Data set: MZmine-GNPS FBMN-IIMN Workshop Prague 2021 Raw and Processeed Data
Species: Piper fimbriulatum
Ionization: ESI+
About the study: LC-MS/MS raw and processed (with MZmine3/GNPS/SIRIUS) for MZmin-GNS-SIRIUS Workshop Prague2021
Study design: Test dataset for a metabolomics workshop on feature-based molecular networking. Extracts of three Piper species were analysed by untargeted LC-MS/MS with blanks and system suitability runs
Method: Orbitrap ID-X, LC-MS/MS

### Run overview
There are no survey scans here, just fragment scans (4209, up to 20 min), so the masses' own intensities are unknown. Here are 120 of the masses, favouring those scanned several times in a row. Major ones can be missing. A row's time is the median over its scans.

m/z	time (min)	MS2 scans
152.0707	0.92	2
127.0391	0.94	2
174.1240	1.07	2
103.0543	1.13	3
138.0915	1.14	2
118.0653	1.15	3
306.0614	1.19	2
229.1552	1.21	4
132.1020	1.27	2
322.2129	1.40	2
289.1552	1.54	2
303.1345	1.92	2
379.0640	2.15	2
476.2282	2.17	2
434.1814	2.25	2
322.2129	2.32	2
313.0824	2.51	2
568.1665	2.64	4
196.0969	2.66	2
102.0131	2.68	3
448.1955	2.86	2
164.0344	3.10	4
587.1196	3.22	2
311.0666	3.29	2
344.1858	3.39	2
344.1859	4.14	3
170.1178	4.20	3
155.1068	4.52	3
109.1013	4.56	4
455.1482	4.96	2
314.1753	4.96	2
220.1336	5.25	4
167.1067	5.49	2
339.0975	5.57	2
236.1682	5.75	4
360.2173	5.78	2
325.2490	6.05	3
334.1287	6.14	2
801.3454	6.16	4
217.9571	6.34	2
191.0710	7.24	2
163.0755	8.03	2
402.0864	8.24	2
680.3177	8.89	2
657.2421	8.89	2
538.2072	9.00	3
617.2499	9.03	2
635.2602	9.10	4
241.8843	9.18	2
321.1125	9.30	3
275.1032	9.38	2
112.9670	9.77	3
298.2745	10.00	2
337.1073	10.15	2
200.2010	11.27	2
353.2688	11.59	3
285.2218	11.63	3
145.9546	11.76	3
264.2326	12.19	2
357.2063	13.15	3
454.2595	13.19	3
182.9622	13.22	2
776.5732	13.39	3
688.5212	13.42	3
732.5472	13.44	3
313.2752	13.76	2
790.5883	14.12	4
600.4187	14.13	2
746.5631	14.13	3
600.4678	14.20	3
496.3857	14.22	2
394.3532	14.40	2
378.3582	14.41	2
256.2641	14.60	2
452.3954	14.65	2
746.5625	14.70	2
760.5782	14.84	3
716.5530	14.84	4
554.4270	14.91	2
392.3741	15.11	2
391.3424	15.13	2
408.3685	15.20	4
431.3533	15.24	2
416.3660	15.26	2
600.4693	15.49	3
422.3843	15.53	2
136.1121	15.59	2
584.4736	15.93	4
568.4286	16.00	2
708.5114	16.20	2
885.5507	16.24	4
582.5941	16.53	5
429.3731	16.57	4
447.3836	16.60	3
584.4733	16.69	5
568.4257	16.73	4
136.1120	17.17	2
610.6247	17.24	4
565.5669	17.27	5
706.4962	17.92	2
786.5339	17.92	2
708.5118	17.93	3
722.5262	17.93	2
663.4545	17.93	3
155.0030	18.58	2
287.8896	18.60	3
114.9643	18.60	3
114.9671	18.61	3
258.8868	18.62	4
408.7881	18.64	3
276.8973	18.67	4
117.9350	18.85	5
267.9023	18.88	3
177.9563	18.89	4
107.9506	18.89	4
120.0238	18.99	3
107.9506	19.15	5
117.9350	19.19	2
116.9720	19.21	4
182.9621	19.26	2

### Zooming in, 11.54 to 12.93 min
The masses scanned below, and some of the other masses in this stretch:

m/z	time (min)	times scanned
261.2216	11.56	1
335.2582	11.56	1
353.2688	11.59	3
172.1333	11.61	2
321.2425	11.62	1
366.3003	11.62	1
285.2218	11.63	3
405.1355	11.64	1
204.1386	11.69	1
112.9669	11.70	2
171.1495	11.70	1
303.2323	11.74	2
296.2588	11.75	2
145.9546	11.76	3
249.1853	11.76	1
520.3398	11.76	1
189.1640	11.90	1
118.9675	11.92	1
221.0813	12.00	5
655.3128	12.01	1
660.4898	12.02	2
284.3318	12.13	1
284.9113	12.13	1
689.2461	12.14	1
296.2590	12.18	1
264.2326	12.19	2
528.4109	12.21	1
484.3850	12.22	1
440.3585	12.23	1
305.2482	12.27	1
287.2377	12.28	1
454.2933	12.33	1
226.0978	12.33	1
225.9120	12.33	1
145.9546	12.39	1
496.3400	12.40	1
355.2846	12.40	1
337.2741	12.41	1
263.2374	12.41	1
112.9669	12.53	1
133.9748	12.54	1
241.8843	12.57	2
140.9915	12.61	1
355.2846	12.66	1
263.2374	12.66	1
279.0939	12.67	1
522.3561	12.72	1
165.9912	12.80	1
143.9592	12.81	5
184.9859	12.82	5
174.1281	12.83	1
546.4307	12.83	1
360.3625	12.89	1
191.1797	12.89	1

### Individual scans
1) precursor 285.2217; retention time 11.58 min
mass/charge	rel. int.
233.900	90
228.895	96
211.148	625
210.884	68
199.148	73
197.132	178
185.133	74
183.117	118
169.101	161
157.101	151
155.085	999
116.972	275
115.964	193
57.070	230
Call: Tentative composition C20H29O+. Estimated probability 0.70.
Assigned peaks:
- 57.070 C4H9+
- 155.085 C12H11+ loss of C8H18O
- 157.101 C12H13+ loss of C8H16O
- 169.101 C13H13+ loss of C7H16O
- 183.117 C14H15+ loss of C6H14O
- 185.133 C14H17+ loss of C6H12O
- 197.132 C15H17+ loss of C5H12O
- 199.148 C15H19+ loss of C5H10O
- 211.148 C16H19+ loss of C4H10O

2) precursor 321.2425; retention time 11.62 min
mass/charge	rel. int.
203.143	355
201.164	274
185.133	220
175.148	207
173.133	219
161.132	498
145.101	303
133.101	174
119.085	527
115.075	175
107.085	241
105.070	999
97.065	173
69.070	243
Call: Ion C20H33O3+, likely [M+H]+ of C20H32O3; structure open. Estimated probability 0.78.
Assigned peaks:
- 69.070 C5H9+
- 97.065 C6H9O+
- 105.070 C8H9+
- 107.085 C8H11+
- 115.075 C6H11O2+
- 119.085 C9H11+
- 133.101 C10H13+ loss of C10H20O3
- 145.101 C11H13+ loss of C9H20O3
- 161.132 C12H17+ loss of C8H16O3
- 173.133 C13H17+ loss of C7H16O3
- 175.148 C13H19+ loss of C7H14O3
- 201.164 C15H21+ loss of C5H12O3
- 203.143 C14H19O+ loss of C6H14O2

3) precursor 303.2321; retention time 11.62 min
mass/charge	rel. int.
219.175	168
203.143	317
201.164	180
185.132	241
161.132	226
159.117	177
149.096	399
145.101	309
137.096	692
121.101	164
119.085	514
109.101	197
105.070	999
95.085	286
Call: Composition C20H31O2+; not identified further. Estimated probability 1.00.
Assigned peaks:
- 95.085 C7H11+
- 105.070 C8H9+ loss of C12H22O2
- 109.101 C8H13+ loss of C12H18O2
- 119.085 C9H11+ loss of C11H20O2
- 121.101 C9H13+ loss of C11H18O2
- 137.096 C9H13O+ loss of C11H18O
- 145.101 C11H13+ loss of C9H18O2
- 149.096 C10H13O+ loss of C10H18O
- 159.117 C12H15+ loss of C8H16O2
- 161.132 C12H17+ loss of C8H14O2
- 185.132 C14H17+ loss of C6H14O2
- 201.164 C15H21+ loss of C5H10O2
- 203.143 C14H19O+ loss of C6H12O
- 219.175 C15H23O+ loss of C5H8O

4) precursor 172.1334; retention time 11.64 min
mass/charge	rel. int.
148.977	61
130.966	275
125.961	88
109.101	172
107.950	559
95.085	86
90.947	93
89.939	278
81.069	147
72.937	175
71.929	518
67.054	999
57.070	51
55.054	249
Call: Composition C9H18NO2+; not identified further. Some main peaks are unassigned, so the spectrum may be mixed.

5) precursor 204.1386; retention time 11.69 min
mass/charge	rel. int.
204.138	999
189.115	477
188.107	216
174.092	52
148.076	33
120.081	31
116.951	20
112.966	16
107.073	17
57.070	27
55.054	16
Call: Ion C13H18NO+, likely [M+H]+ of C13H17NO; structure open. Estimated probability 0.85.
Assigned peaks:
- 57.070 C4H9+ loss of C9H9NO
- 120.081 C8H10N+ loss of C5H8O
- 148.076 C9H10NO+ loss of C4H8
- 174.092 C11H12NO+ loss of C2H6
- 188.107 C12H14NO+ loss of CH4
- 189.115 C12H15NO+•
- 204.138 precursor

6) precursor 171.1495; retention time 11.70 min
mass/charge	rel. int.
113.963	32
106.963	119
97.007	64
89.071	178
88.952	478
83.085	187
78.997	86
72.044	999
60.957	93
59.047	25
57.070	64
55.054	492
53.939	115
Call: Ion C9H19N2O+, likely [M+H]+ of C9H18N2O; structure open. Estimated probability 0.86.
Assigned peaks:
- 55.054 C4H7+ loss of C5H12N2O
- 57.070 C4H9+ loss of C5H10N2O
- 72.044 C3H6NO+ loss of C6H13N
- 83.085 C6H11+ loss of C3H8N2O
- 89.071 C3H9N2O+ loss of C6H10
Possible structures for C9H18N2O [M+H]+ (probability):
- 3-Cyclohexyl-1,1-dimethylurea, CN(C)C(=O)NC1CCCCC1: 27%
- none of these: 73%

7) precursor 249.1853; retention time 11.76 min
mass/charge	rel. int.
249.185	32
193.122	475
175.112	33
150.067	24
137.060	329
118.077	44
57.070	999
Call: Composition C16H25O2+; not identified further. Estimated probability 1.00.
Assigned peaks:
- 57.070 C4H9+ loss of C12H16O2
- 137.060 C8H9O2+ loss of C8H16
- 193.122 C12H17O2+ loss of C4H8
- 249.185 precursor

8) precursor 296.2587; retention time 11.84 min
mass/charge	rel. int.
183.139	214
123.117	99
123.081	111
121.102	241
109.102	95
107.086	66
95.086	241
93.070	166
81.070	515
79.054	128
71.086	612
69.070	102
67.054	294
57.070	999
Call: Composition C18H34NO2+; not identified further. Estimated probability 1.00.
Assigned peaks:
- 57.070 C4H9+
- 67.054 C5H7+
- 69.070 C5H9+
- 71.086 C5H11+
- 79.054 C6H7+
- 81.070 C6H9+
- 93.070 C7H9+
- 95.086 C7H11+
- 107.086 C8H11+ loss of C10H23NO2
- 109.102 C8H13+ loss of C10H21NO2
- 121.102 C9H13+ loss of C9H21NO2
- 123.081 C8H11O+ loss of C10H23NO
- 123.117 C9H15+ loss of C9H19NO2

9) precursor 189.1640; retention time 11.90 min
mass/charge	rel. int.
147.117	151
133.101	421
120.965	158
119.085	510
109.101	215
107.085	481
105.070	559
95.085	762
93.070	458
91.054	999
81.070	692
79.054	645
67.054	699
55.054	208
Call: Composition C14H21+; not identified further. Estimated probability 1.00.
Assigned peaks:
- 55.054 C4H7+ loss of C10H14
- 67.054 C5H7+ loss of C9H14
- 79.054 C6H7+ loss of C8H14
- 81.070 C6H9+ loss of C8H12
- 91.054 C7H7+ loss of C7H14
- 93.070 C7H9+ loss of C7H12
- 95.085 C7H11+ loss of C7H10
- 105.070 C8H9+ loss of C6H12
- 107.085 C8H11+ loss of C6H10
- 109.101 C8H13+ loss of C6H8
- 119.085 C9H11+ loss of C5H10
- 133.101 C10H13+ loss of C4H8
- 147.117 C11H15+ loss of C3H6

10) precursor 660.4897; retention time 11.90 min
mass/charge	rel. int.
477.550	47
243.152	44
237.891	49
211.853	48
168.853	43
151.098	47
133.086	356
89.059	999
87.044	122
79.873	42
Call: Ion C32H70NO12+, likely [M+NH4]+ of C32H66O12; structure open. Estimated probability 0.82.
Assigned peaks:
- 87.044 C4H7O2+
- 89.059 C4H9O2+
- 133.086 C6H13O3+

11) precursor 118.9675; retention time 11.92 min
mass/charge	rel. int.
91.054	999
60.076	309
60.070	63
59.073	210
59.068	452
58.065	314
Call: Unknown.

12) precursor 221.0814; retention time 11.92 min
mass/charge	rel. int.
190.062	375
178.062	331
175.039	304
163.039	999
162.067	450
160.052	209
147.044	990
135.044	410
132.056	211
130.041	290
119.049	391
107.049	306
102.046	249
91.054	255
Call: Putatively 3,4,5-Trimethoxycinnamic acid (C12H14O5, [M+H-H2O]+): COc1cc(C=CC(=O)O)cc(OC)c1OC.
Assigned peaks:
- 91.054 C7H7+ benzyl/tropylium
- 102.046 C8H6+•
- 107.049 C7H7O+ loss of C5H6O3
- 119.049 C8H7O+ loss of C4H6O3
- 130.041 C9H6O+•
- 132.056 C9H8O+•
- 135.044 C8H7O2+ loss of C4H6O2
- 147.044 C9H7O2+ coumaroyl acylium
- 160.052 C10H8O2+•
- 162.067 C10H10O2+•
- 163.039 C9H7O3+ caffeoyl acylium
- 175.039 C10H7O3+ loss of C2H6O
- 178.062 C10H10O3+•
- 190.062 C11H10O3+•

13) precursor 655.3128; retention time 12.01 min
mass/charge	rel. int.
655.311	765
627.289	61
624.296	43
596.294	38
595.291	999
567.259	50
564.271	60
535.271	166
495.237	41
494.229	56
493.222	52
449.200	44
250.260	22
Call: Ion C37H43N4O7+, likely [M+H]+ of C37H42N4O7; structure open. Estimated probability 0.85.
Assigned peaks:
- 449.200 C21H29N4O7+
- 564.271 C31H38N3O7+ loss of C6H5N
- 567.259 C33H35N4O5+ loss of C4H8O2
- 595.291 C35H39N4O5+ loss of C2H4O2
- 655.311 precursor

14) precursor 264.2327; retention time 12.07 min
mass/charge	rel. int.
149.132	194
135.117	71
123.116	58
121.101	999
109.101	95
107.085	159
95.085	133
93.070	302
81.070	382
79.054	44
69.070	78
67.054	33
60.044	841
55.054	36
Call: Composition C17H30NO+; not identified further. Estimated probability 1.00.
Assigned peaks:
- 60.044 C2H6NO+
- 69.070 C5H9+ loss of C12H21NO
- 79.054 C6H7+ loss of C11H23NO
- 81.070 C6H9+ loss of C11H21NO
- 93.070 C7H9+ loss of C10H21NO
- 95.085 C7H11+ loss of C10H19NO
- 107.085 C8H11+ loss of C9H19NO
- 109.101 C8H13+ loss of C9H17NO
- 121.101 C9H13+ loss of C8H17NO
- 123.116 C9H15+ loss of C8H15NO
- 135.117 C10H15+ loss of C7H15NO
- 149.132 C11H17+ loss of C6H13NO

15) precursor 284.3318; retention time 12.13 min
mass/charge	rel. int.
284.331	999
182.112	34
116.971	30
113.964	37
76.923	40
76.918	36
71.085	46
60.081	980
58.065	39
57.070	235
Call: [M]+ of C19H42N; probably cetrimonium, CCCCCCCCCCCCCCCC[N+](C)(C)C or a near isomer. Estimated probability 0.75.
Assigned peaks:
- 57.070 C4H9+
- 60.081 C3H10N+
- 71.085 C5H11+
- 284.331 precursor

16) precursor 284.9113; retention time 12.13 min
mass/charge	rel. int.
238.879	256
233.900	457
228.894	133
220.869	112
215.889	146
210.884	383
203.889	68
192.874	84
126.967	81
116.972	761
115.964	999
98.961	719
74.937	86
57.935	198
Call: Reads as inorganic or metal-containing ion. Estimated probability 0.80.

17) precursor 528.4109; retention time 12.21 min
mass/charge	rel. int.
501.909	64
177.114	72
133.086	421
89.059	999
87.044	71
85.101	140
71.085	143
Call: Tentatively CCCCCCCCCCOCCOCCOCCOCCOCCOCCOCCOCCO or a related isomer (C26H54O9, [M+NH4]+). Estimated probability 0.69.
Assigned peaks:
- 71.085 C5H11+
- 85.101 C6H13+
- 87.044 C4H7O2+
- 89.059 C4H9O2+
- 133.086 C6H13O3+

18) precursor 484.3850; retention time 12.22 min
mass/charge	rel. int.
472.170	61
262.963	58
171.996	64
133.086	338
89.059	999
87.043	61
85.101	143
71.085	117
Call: Ion C24H54NO8+, likely [M+NH4]+ of C24H50O8; structure open. Estimated probability 0.94. Likely class: Organooxygen compounds.
Assigned peaks:
- 71.085 C5H11+
- 85.101 C6H13+
- 87.043 C4H7O2+
- 89.059 C4H9O2+
- 133.086 C6H13O3+
Possible structures for C24H50O8 [M+NH4]+ (probability):
- CCCCCCCCCCOCCOCCOCCOCCOCCOCCOCCO: 49%
- CC(C)CCCCCCCOCCOCCOCCOCCOCCOCCOCCO: 4%
- none of these: 47%

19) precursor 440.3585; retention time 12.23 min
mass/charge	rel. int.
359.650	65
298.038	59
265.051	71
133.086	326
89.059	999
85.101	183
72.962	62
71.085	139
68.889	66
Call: Ion C22H50NO7+, likely [M+NH4]+ of C22H46O7; structure open. Estimated probability 0.96. Likely class: Organooxygen compounds.
Assigned peaks:
- 71.085 C5H11+
- 85.101 C6H13+
- 89.059 C4H9O2+
- 133.086 C6H13O3+
Possible structures for C22H46O7 [M+NH4]+ (probability):
- CCCCCCCCCCOCCOCCOCCOCCOCCOCCO: 49%
- none of these: 51%

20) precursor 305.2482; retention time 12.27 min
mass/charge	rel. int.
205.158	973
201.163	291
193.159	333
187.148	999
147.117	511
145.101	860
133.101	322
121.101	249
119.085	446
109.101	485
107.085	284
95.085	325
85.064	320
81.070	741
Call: Ion C20H33O2+, likely [M+H]+ of C20H32O2; structure open. Estimated probability 0.74.
Assigned peaks:
- 81.070 C6H9+
- 85.064 C5H9O+
- 95.085 C7H11+
- 107.085 C8H11+ loss of C12H22O2
- 109.101 C8H13+ loss of C12H20O2
- 119.085 C9H11+ loss of C11H22O2
- 121.101 C9H13+ loss of C11H20O2
- 133.101 C10H13+ loss of C10H20O2
- 145.101 C11H13+ loss of C9H20O2
- 147.117 C11H15+ loss of C9H18O2
- 187.148 C14H19+ loss of C6H14O2
- 193.159 C13H21O+ loss of C7H12O
- 201.163 C15H21+ loss of C5H12O2
- 205.158 C14H21O+ loss of C6H12O
Possible structures for C20H32O2 [M+H]+ (probability):
- CC1=CC(=O)CC2(C)CCC(C(C)CC(=O)CC(C)C)CC12: 7%
- CC1=CC(=O)C2(C)CCC(C(C)CC(=O)CC(C)C)C2CC1: 5%
- C=CC1(C)CCC2C(C)(CCC3C(C)(C)C(=O)CCC23C)O1: 3%
- C=C1CCC(C(C)CC(=O)CC(C)C)=CC2C1CCC2(C)O: 3%
- none of these: 82%

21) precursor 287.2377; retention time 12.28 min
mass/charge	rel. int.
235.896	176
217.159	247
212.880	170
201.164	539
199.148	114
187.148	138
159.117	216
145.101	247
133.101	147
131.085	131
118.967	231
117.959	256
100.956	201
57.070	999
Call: Appears at about the same time as scan 20, and the two masses fit one molecule, C20H32O2, as [M+H]+ there and [M+H-H2O]+ here. That would make the ion C20H31O+.
Assigned peaks:
- 57.070 C4H9+
- 131.085 C10H11+ loss of C10H20O
- 133.101 C10H13+ loss of C10H18O
- 145.101 C11H13+ loss of C9H18O
- 159.117 C12H15+ loss of C8H16O
- 187.148 C14H19+ loss of C6H12O
- 199.148 C15H19+ loss of C5H12O
- 201.164 C15H21+ loss of C5H10O
- 217.159 C15H21O+ loss of C5H10

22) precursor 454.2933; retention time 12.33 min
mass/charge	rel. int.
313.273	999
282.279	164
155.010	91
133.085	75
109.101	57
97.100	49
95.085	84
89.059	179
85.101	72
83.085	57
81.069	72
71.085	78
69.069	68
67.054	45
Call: LPE 16:0, C21H44NO7P, [M+H]+; lysophosphatidylethanolamine by its class-specific fragments.
Assigned peaks:
- 67.054 C5H7+
- 69.069 C5H9+
- 71.085 C5H11+
- 81.069 C6H9+
- 83.085 C6H11+
- 85.101 C6H13+
- 89.059 C4H9O2+
- 95.085 C7H11+
- 97.100 C7H13+
- 109.101 C8H13+
- 133.085 C6H13O3+
- 155.010 C3H8O5P+
- 282.279 C18H36NO+ loss of C3H9O6P
- 313.273 C19H37O3+ loss of C2H8NO4P

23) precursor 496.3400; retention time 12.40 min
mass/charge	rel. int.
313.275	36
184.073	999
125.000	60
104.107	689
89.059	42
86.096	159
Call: Fragments are those of a lysophosphatidylcholine. Mass fits LPC 16:0, C24H50NO7P, as [M+H]+.
Assigned peaks:
- 86.096 C5H12N+
- 104.107 C5H14NO+
- 125.000 C2H6O4P+
- 184.073 C5H15NO4P+

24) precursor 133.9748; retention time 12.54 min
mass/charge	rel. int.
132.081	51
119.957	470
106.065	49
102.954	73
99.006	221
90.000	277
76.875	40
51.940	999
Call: Reads as inorganic or metal-containing ion. Estimated probability 0.80.

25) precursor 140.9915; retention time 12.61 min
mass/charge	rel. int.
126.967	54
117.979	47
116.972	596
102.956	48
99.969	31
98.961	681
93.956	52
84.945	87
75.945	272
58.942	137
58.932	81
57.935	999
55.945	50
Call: Reads as inorganic or metal-containing ion. Estimated probability 0.80.

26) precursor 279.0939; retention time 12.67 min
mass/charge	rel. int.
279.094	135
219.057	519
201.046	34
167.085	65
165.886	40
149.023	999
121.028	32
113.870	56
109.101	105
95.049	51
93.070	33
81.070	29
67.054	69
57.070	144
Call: Tentative composition C18H16OP+. Some main peaks are unassigned, so the spectrum may be mixed.

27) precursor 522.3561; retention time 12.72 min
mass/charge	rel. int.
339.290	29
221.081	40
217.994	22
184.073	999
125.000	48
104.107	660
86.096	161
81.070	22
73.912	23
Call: Level 3: LPC 18:1 | C26H52NO7P | [M+H]+.
Assigned peaks:
- 86.096 C5H12N+
- 104.107 C5H14NO+
- 125.000 C2H6O4P+
- 184.073 C5H15NO4P+
- 221.081 C12H13O4+

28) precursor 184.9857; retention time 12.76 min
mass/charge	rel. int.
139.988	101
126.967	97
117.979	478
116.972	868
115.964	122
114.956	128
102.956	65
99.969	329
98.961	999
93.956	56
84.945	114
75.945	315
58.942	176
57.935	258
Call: Reads as inorganic or metal-containing ion. Estimated probability 0.80.

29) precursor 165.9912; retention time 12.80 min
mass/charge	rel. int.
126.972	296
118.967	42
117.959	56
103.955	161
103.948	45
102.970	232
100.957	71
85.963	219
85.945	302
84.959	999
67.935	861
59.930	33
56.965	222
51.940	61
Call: Reads as inorganic or metal-containing ion. Estimated probability 0.80.

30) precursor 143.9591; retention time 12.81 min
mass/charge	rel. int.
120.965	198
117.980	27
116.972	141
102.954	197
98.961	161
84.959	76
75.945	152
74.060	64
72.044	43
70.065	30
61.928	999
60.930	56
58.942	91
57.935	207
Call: Reads as inorganic or metal-containing ion. Estimated probability 0.80.

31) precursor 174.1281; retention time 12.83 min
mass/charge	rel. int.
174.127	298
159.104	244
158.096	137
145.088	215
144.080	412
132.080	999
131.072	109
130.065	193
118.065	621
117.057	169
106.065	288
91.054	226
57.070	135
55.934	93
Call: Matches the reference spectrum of 2,2,4-Trimethyl-1,2-dihydroquinoline. Formula C12H15N, ion [M+H]+, structure CC1=CC(C)(C)Nc2ccccc21.
Assigned peaks:
- 57.070 C4H9+ loss of C8H7N
- 91.054 C7H7+ loss of C5H9N
- 106.065 C7H8N+ loss of C5H8
- 117.057 C8H7N+•
- 118.065 C8H8N+ loss of C4H8
- 130.065 C9H8N+ loss of C3H8
- 131.072 C9H9N+•
- 132.080 C9H10N+ loss of C3H6
- 144.080 C10H10N+ loss of C2H6
- 145.088 C10H11N+•
- 158.096 C11H12N+ loss of CH4
- 159.104 C11H13N+•
- 174.127 precursor

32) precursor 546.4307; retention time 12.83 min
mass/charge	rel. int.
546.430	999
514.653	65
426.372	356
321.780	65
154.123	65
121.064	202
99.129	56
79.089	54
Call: Fragments with one fitting formula: 154.123 C9H16NO+, 121.064 C8H9O+. Tentative formulas, best first: C37H56NO2+ 0.49.

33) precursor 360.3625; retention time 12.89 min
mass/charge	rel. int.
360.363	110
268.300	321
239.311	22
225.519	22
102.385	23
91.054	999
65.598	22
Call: Cetalkonium, CCCCCCCCCCCCCCCC[N+](C)(C)Cc1ccccc1 or a close isomer (C25H46N, [M]+). Estimated probability 0.97.
Assigned peaks:
- 91.054 C7H7+
- 268.300 C18H38N+ loss of C7H8
- 360.363 precursor

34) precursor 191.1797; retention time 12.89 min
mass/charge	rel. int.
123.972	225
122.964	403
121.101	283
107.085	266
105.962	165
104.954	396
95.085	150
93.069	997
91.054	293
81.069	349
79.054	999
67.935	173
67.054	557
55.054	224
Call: Composition C14H23+; not identified further. Estimated probability 1.00.
Assigned peaks:
- 55.054 C4H7+ loss of C10H16
- 67.054 C5H7+ loss of C9H16
- 79.054 C6H7+ loss of C8H16
- 81.069 C6H9+ loss of C8H14
- 91.054 C7H7+ loss of C7H16
- 93.069 C7H9+ loss of C7H14
- 95.085 C7H11+ loss of C7H12
- 107.085 C8H11+ loss of C6H12
- 121.101 C9H13+ loss of C5H10

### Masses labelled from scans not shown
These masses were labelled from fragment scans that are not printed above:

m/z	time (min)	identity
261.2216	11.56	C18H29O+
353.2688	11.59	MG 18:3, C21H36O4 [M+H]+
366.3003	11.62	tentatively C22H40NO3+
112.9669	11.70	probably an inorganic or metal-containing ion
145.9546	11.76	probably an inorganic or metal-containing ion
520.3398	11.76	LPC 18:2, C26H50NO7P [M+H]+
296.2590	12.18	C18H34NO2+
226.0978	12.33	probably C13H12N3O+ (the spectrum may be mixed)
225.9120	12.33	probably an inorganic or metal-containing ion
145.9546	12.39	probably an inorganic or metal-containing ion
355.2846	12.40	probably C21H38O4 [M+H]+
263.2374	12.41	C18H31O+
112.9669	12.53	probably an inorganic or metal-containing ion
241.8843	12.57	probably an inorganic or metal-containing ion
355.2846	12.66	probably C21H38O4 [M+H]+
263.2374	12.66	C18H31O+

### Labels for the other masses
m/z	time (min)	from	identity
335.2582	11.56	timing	probably [M+H-H2O]+ of the molecule that gives 353.2688 (MG 18:3)
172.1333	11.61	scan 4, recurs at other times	probably C9H18NO2+ (the spectrum may be mixed) (perhaps background, or a peak's tail)
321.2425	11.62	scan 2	probably C20H32O3 [M+H]+
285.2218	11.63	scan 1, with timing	probably [M+H-2H2O]+ of the molecule that gives 321.2425 (C20H32O3)
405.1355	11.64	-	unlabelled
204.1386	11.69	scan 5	probably C13H17NO [M+H]+
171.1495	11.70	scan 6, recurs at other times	probably C9H18N2O [M+H]+ (perhaps background, or a peak's tail)
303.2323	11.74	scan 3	C20H31O2+
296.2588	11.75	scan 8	C18H34NO2+
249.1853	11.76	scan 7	C16H25O2+
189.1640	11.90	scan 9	C14H21+
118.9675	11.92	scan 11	unlabelled
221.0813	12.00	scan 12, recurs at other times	putatively 3,4,5-Trimethoxycinnamic acid, C12H14O5 [M+H-H2O]+ (perhaps background, or a peak's tail)
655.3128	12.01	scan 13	probably C37H42N4O7 [M+H]+
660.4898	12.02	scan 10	probably C32H66O12 [M+NH4]+
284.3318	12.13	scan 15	likely cetrimonium or an isomer, C19H42N [M]+, usually a lab contaminant
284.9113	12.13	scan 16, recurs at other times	probably an inorganic or metal-containing ion (perhaps background, or a peak's tail)
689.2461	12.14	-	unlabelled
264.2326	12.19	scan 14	C17H30NO+
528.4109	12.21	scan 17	tentatively CCCCCCCCCCOCCOCCOCCOCCOCCOCCOCCOCCO or an isomer, C26H54O9 [M+NH4]+, usually a lab contaminant
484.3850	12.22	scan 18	probably C24H50O8 [M+NH4]+
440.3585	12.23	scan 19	probably C22H46O7 [M+NH4]+
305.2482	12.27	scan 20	probably C20H32O2 [M+H]+
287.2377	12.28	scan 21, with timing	probably [M+H-H2O]+ of the molecule that gives 305.2482 (C20H32O2)
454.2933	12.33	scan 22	LPE 16:0, C21H44NO7P [M+H]+
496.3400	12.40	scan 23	LPC 16:0, C24H50NO7P [M+H]+
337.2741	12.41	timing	probably [M+H-H2O]+ of the molecule that gives 355.2846 (C21H38O4)
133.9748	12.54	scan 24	probably an inorganic or metal-containing ion
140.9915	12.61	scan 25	probably an inorganic or metal-containing ion
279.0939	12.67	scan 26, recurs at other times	tentatively C18H16OP+ (the spectrum may be mixed) (perhaps background, or a peak's tail)
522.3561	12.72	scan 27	LPC 18:1, C26H52NO7P [M+H]+
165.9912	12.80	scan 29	probably an inorganic or metal-containing ion
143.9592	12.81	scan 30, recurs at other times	probably an inorganic or metal-containing ion (perhaps background, or a peak's tail)
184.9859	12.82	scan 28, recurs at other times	probably an inorganic or metal-containing ion (perhaps background, or a peak's tail)
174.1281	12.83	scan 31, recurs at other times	putatively 2,2,4-Trimethyl-1,2-dihydroquinoline, C12H15N [M+H]+, usually a lab contaminant (perhaps background, or a peak's tail)
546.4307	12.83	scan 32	unlabelled
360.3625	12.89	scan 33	Cetalkonium or an isomer, C25H46N [M]+, usually a lab contaminant
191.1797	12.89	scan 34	C14H23+

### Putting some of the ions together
- At 11.59 min, 2 masses probably come from one molecule, MG 18:3 (C21H36O4): 353.2688 [M+H]+ and 335.2582 [M+H-H2O]+.
- At 11.62 min, 2 masses probably come from one molecule, C20H32O3: 321.2425 [M+H]+ and 285.2218 [M+H-2H2O]+.
- At 12.27 min, 2 masses probably come from one molecule, C20H32O2: 305.2482 [M+H]+ and 287.2377 [M+H-H2O]+.
- At 12.40 min, 2 masses probably come from one molecule, C21H38O4: 355.2846 [M+H]+ and 337.2741 [M+H-H2O]+.